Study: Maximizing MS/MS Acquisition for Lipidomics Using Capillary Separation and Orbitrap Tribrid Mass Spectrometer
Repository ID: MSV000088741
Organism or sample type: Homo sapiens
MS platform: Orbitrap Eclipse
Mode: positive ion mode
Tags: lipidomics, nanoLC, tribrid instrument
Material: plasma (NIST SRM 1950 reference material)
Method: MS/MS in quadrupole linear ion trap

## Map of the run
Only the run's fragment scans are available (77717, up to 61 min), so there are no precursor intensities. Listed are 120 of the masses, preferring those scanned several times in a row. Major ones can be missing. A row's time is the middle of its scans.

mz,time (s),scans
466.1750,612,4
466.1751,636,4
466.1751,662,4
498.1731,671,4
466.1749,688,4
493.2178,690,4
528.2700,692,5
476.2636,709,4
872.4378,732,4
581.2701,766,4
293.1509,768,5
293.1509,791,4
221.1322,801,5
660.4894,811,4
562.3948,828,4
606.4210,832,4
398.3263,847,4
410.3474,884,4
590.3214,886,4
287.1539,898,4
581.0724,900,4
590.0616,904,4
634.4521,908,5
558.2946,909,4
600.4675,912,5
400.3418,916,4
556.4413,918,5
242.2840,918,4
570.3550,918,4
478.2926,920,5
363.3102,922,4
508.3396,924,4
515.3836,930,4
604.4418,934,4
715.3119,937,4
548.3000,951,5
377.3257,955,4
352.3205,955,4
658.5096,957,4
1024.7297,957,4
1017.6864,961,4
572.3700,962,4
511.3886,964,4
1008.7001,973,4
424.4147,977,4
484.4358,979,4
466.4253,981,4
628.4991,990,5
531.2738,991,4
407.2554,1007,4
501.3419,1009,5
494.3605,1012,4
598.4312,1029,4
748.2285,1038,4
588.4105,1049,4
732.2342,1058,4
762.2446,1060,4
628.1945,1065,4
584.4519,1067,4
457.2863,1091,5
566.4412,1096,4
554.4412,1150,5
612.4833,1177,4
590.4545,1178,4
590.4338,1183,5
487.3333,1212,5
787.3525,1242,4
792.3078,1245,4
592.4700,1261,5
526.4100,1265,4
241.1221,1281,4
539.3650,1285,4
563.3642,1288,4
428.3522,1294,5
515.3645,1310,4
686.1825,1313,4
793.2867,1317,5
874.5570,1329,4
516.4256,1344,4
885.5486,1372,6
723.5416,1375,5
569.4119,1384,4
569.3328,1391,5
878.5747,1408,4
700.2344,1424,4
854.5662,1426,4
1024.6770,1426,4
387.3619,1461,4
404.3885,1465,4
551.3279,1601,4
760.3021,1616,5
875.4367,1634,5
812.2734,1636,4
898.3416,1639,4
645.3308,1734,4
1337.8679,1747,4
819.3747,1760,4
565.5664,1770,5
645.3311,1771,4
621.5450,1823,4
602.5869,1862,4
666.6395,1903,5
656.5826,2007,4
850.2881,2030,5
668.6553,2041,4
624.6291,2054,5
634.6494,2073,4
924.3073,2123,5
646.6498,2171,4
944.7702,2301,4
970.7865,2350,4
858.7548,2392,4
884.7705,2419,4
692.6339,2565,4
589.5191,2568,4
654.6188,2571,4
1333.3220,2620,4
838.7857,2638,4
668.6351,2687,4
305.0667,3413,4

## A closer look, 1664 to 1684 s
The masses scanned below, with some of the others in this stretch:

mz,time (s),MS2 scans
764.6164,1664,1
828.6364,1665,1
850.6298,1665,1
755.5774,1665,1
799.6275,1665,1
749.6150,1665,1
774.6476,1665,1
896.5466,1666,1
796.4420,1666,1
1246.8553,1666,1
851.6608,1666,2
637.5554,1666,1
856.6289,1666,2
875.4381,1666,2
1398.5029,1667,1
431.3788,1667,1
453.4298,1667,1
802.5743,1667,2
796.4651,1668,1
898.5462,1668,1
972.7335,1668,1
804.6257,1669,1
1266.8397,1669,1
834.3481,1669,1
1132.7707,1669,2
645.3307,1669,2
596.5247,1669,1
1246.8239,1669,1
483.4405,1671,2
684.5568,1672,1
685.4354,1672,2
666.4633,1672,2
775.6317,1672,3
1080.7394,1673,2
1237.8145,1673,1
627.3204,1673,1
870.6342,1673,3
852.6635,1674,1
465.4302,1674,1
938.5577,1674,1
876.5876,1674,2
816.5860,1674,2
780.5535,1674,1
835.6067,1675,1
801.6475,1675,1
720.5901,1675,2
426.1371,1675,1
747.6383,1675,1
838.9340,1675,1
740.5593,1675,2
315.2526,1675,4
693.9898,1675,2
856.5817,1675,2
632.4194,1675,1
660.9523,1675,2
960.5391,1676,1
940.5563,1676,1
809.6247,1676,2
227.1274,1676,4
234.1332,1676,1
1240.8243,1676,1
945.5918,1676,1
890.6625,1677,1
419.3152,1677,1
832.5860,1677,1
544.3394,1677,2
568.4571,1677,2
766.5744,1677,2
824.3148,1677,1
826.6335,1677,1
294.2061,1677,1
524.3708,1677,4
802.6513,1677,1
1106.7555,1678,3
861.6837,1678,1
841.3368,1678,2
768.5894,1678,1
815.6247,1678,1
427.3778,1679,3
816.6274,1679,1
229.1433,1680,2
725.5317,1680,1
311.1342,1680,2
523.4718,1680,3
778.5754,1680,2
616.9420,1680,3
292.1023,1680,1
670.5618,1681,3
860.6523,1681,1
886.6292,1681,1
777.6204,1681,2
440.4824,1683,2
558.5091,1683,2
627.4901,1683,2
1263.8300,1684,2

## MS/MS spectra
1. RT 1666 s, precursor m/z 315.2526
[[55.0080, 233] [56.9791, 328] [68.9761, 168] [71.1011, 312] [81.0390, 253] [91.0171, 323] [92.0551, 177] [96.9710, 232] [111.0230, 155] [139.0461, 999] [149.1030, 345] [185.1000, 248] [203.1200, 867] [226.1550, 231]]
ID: Ion formula probably C18H35O4+. A better scan would help confirm this. Much of the strong signal is not assigned to this ion.

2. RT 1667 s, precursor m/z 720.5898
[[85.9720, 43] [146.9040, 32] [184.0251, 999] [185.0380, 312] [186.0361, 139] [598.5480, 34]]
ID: Ion formula C40H83NO7P+; adduct and structure open. A better scan would help confirm this.

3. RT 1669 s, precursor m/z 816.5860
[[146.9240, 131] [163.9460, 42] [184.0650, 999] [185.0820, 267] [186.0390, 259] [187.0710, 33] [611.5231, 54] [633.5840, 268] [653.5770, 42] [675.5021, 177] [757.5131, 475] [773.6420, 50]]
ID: Ion formula probably C46H84NNaO7P+. This ion alone may not settle the call.
Peak assignments: 757.5131 C43H75NaO7P+ (loss of C3H9N) | 633.5840 C44H75NO+• | 185.0820 C12H11NO+•

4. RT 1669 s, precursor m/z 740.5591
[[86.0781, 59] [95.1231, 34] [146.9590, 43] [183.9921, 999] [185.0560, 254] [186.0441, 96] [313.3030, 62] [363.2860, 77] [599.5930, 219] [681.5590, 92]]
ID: Ion formula probably C42H79NO7P+.
Peak assignments: 185.0560 C5H14O5P+ | 183.9921 C7H5O4P+•

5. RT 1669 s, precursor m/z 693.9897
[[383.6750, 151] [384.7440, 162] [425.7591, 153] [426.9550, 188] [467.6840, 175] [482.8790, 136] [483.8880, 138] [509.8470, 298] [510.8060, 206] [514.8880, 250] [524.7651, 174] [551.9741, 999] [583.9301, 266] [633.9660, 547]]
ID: Likely inorganic or metal-containing ion.

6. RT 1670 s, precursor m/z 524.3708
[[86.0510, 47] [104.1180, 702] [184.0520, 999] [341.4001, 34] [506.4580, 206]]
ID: Ion formula probably C26H55NO7P+. A better scan would help confirm this.

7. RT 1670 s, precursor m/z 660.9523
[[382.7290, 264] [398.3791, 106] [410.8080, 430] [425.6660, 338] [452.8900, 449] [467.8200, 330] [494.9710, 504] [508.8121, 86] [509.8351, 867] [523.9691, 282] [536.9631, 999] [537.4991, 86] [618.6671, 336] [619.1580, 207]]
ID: Likely inorganic or metal-containing ion.

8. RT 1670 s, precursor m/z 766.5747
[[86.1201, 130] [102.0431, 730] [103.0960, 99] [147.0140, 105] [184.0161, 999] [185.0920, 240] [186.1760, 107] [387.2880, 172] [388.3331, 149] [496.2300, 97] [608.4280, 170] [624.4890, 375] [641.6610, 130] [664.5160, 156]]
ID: Ion formula probably C44H81NO7P+.

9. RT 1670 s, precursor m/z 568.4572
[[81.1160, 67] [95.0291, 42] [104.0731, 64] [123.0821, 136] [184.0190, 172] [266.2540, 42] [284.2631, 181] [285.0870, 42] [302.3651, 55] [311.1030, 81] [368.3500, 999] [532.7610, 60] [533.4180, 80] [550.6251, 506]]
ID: Ion formula probably C33H62NO6+.
Peak assignments: 533.4180 C33H57O5+ (loss of H2O + NH3) | 368.3500 C23H46NO2+

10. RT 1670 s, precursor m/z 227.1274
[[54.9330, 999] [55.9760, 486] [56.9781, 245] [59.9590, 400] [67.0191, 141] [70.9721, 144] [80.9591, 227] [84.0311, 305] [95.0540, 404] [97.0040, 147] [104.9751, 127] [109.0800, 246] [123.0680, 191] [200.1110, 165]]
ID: Ion formula probably C12H19O4+. A better scan would help confirm this. Much of the strong signal is not assigned to this ion.

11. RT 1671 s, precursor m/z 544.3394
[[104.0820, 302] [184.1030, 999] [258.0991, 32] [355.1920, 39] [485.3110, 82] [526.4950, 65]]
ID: Ion formula probably C26H52NNaO7P+. This ion alone may not settle the call. Much of the strong signal is not assigned to this ion.

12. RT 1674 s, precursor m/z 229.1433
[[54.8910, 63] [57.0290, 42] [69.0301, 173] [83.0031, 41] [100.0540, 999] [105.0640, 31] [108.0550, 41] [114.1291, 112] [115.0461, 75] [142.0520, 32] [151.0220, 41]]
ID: Ion formula probably C12H21O4+. This ion alone may not settle the call. Much of the strong signal is not assigned to this ion.

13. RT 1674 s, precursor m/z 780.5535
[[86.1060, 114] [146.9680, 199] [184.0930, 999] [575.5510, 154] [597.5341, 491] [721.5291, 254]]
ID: Ion formula probably C44H79NO8P+.

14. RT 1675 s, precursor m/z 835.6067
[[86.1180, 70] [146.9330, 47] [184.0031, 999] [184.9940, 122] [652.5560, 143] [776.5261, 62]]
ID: Ion formula probably C48H85NO8P+. What was isolated is the M+1 isotope of that ion.

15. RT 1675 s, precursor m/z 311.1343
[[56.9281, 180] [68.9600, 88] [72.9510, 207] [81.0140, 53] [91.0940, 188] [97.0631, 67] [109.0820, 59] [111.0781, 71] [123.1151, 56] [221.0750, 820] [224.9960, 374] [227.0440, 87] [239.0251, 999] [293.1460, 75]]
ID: Likely siloxane background ion. A better scan would help confirm this.

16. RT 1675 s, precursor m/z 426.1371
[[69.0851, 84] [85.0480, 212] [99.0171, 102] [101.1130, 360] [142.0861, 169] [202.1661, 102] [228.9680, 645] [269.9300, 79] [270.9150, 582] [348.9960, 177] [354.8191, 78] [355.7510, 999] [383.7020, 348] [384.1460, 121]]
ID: Unassigned.

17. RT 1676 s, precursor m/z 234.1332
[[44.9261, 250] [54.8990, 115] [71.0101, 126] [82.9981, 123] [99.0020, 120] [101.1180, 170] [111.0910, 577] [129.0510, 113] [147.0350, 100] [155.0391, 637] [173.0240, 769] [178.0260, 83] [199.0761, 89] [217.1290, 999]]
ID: Unassigned.

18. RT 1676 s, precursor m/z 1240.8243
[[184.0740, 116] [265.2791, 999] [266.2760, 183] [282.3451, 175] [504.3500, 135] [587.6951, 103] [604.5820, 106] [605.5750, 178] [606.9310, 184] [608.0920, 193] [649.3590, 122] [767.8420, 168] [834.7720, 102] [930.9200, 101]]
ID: Ion formula C62H111N11NaO13+; adduct and structure open.

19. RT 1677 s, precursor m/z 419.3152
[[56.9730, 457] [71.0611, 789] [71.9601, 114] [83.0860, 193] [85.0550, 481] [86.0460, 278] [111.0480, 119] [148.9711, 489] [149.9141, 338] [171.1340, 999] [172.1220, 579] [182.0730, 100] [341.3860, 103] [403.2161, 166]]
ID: Ion formula probably C26H43O4+. Much of the strong signal is not assigned to this ion.

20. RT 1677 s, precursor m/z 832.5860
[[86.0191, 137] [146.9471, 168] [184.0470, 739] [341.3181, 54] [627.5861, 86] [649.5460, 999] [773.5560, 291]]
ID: Ion formula probably C46H84NNaO8P+. A better scan would help confirm this.

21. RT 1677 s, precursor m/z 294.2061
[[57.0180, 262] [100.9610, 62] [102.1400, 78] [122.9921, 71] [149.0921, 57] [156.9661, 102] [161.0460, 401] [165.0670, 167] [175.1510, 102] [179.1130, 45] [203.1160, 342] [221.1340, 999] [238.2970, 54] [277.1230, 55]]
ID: Ion formula probably C17H28NO3+. A better scan would help confirm this. Much of the strong signal is not assigned to this ion.

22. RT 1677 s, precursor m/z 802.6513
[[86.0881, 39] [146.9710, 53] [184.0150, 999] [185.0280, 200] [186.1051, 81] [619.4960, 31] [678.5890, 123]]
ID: Ion formula probably C45H90N2O7P+. What was isolated is the M+1 isotope of that ion.

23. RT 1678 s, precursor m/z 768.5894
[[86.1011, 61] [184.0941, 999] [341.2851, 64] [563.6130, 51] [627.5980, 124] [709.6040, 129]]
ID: Ion formula probably C42H84NNaO7P+. This ion alone may not settle the call.
Peak assignments: 563.6130 C39H79O+ | 184.0941 C7H15NNaO3+

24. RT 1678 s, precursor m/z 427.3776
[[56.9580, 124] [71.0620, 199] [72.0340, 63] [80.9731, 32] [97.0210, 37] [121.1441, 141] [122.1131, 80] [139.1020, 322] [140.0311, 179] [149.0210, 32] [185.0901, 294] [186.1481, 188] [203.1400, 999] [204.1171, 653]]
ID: Ion formula probably C26H51O4+. A better scan would help confirm this. Much of the strong signal is not assigned to this ion.

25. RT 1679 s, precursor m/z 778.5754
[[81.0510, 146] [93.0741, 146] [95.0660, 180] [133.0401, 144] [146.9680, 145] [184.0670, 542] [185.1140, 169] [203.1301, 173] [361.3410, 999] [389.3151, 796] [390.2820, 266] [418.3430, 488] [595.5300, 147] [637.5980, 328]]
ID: Ion formula probably C45H81NO7P+. Much of the strong signal is not assigned to this ion.

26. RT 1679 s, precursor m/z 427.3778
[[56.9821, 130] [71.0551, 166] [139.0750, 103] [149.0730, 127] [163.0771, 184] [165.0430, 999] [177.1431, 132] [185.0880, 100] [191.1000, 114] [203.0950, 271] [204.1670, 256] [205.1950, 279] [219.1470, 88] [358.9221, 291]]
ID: Ion formula probably C26H51O4+. Much of the strong signal is not assigned to this ion.

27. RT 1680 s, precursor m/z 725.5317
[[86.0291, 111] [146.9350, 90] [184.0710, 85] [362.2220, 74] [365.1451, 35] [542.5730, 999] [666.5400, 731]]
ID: Ion formula probably C41H75NO7P+. What was isolated is the M+1 isotope of that ion.

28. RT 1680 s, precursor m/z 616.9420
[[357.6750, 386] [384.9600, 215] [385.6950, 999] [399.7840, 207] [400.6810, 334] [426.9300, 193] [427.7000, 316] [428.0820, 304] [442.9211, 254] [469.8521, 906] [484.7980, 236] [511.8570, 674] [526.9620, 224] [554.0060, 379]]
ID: Likely inorganic or metal-containing ion.

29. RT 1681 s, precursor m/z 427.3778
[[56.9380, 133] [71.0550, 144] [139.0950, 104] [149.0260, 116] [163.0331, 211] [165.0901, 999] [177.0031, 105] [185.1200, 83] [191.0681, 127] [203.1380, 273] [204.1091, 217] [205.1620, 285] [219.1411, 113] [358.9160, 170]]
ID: Ion formula probably C26H51O4+. Much of the strong signal is not assigned to this ion.

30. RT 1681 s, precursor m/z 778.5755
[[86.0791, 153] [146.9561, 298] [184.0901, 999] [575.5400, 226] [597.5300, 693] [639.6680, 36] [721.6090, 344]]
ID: Ion formula probably C45H81NO7P+. A better scan would help confirm this.

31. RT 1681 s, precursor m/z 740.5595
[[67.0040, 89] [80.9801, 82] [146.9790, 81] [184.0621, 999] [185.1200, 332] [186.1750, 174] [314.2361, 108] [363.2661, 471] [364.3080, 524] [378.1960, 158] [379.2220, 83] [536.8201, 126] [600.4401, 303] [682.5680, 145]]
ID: Ion formula probably C42H79NO7P+. A better scan would help confirm this.

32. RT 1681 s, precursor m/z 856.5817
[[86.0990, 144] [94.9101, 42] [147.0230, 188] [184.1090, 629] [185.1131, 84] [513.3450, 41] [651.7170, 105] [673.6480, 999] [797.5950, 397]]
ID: Likely the lipid PC 40:6 (C48H84NO8P, [M+Na]+). This ion alone may not settle the call.
Peak assignments: 673.6480 C46H84NNa+• | 513.3450 C30H51NaO3P+

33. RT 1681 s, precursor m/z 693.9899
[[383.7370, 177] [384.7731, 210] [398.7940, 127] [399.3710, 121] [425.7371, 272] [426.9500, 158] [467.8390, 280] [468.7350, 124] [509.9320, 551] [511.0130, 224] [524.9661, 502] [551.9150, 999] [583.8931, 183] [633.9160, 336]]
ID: Likely inorganic or metal-containing ion.

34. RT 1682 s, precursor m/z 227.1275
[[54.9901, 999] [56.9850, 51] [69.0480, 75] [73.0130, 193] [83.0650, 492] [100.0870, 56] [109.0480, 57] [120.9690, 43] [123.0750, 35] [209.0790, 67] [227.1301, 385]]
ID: Ion formula C12H19O4+; adduct and structure open. A better scan would help confirm this. Much of the strong signal is not assigned to this ion.

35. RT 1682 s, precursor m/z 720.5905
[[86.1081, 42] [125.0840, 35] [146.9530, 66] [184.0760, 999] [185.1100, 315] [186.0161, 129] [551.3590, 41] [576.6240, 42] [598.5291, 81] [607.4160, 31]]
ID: Likely the lipid PC O-32:0 (C40H82NO7P, [M+H]+).
Peak assignments: 598.5291 C36H73NO3P+ | 186.0161 C3H9NO6P+ | 184.0760 C12H10NO+

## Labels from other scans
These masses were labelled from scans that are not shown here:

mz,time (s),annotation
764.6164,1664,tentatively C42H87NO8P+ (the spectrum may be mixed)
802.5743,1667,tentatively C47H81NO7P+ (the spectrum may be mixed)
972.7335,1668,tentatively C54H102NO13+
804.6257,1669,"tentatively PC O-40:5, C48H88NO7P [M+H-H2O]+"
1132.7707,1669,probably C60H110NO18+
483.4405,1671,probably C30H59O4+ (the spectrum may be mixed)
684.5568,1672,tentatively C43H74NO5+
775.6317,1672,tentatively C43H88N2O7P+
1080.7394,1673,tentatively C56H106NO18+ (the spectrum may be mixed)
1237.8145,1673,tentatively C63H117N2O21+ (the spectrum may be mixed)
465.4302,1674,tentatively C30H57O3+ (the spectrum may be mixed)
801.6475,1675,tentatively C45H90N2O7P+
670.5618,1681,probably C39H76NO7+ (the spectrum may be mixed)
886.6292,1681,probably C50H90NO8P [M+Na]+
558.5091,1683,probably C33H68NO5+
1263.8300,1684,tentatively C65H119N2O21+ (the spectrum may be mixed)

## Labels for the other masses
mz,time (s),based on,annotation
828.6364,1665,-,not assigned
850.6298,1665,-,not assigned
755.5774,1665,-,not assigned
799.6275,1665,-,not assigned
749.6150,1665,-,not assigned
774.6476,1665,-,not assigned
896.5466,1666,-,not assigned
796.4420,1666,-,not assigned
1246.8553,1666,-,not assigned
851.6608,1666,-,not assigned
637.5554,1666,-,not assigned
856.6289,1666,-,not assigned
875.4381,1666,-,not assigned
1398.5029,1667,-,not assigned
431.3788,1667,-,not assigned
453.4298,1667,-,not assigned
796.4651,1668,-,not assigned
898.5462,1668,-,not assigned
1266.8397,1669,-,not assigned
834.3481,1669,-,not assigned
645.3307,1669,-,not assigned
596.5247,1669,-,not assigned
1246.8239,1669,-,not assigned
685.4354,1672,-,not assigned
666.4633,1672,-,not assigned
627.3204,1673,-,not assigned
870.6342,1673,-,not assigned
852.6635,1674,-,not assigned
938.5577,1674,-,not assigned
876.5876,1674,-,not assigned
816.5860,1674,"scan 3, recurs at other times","tentatively C46H84NNaO7P+ (perhaps background, or a peak's tail)"
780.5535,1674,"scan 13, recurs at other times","tentatively C44H79NO8P+ (perhaps background, or a peak's tail)"
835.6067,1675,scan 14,perhaps an isotope peak of C48H85NO8P+
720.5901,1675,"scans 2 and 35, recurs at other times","likely PC O-32:0, C40H82NO7P [M+H]+ (perhaps background, or a peak's tail)"
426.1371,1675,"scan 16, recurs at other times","not assigned (perhaps background, or a peak's tail)"
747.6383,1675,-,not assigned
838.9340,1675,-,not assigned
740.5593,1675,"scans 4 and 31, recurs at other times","tentatively C42H79NO7P+ (perhaps background, or a peak's tail)"
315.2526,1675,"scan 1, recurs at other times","tentatively C18H35O4+ (the spectrum may be mixed) (perhaps background, or a peak's tail)"
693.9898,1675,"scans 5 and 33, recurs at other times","probably an inorganic or metal-containing ion (perhaps background, or a peak's tail)"
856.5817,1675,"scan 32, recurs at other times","likely PC 40:6, C48H84NO8P [M+Na]+ (perhaps background, or a peak's tail)"
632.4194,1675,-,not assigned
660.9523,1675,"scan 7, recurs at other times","probably an inorganic or metal-containing ion (perhaps background, or a peak's tail)"
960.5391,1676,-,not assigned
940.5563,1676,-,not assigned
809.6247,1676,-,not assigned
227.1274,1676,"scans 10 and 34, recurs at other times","tentatively C12H19O4+ (the spectrum may be mixed) (perhaps background, or a peak's tail)"
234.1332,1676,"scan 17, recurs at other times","not assigned (perhaps background, or a peak's tail)"
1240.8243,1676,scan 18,probably C62H111N11NaO13+
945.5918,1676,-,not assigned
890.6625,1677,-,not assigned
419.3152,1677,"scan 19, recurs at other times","tentatively C26H43O4+ (the spectrum may be mixed) (perhaps background, or a peak's tail)"
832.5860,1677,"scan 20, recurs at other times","tentatively C46H84NNaO8P+ (perhaps background, or a peak's tail)"
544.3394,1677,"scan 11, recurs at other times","tentatively C26H52NNaO7P+ (the spectrum may be mixed) (perhaps background, or a peak's tail)"
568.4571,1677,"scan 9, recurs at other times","tentatively C33H62NO6+ (perhaps background, or a peak's tail)"
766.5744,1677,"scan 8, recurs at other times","tentatively C44H81NO7P+ (perhaps background, or a peak's tail)"
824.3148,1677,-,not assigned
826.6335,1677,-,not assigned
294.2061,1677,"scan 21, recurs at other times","tentatively C17H28NO3+ (the spectrum may be mixed) (perhaps background, or a peak's tail)"
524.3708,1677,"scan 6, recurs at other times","tentatively C26H55NO7P+ (perhaps background, or a peak's tail)"
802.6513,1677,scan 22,perhaps an isotope peak of C45H90N2O7P+
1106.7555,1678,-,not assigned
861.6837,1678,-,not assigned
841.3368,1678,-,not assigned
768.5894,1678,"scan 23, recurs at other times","tentatively C42H84NNaO7P+ (perhaps background, or a peak's tail)"
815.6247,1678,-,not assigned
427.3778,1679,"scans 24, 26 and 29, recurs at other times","tentatively C26H51O4+ (the spectrum may be mixed) (perhaps background, or a peak's tail)"
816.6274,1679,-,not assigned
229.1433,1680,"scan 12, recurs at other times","tentatively C12H21O4+ (the spectrum may be mixed) (perhaps background, or a peak's tail)"
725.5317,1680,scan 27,perhaps an isotope peak of C41H75NO7P+
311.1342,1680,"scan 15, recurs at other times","probably a siloxane background ion (perhaps background, or a peak's tail)"
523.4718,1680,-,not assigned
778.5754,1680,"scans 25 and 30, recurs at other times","tentatively C45H81NO7P+ (the spectrum may be mixed) (perhaps background, or a peak's tail)"
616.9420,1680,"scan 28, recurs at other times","probably an inorganic or metal-containing ion (perhaps background, or a peak's tail)"
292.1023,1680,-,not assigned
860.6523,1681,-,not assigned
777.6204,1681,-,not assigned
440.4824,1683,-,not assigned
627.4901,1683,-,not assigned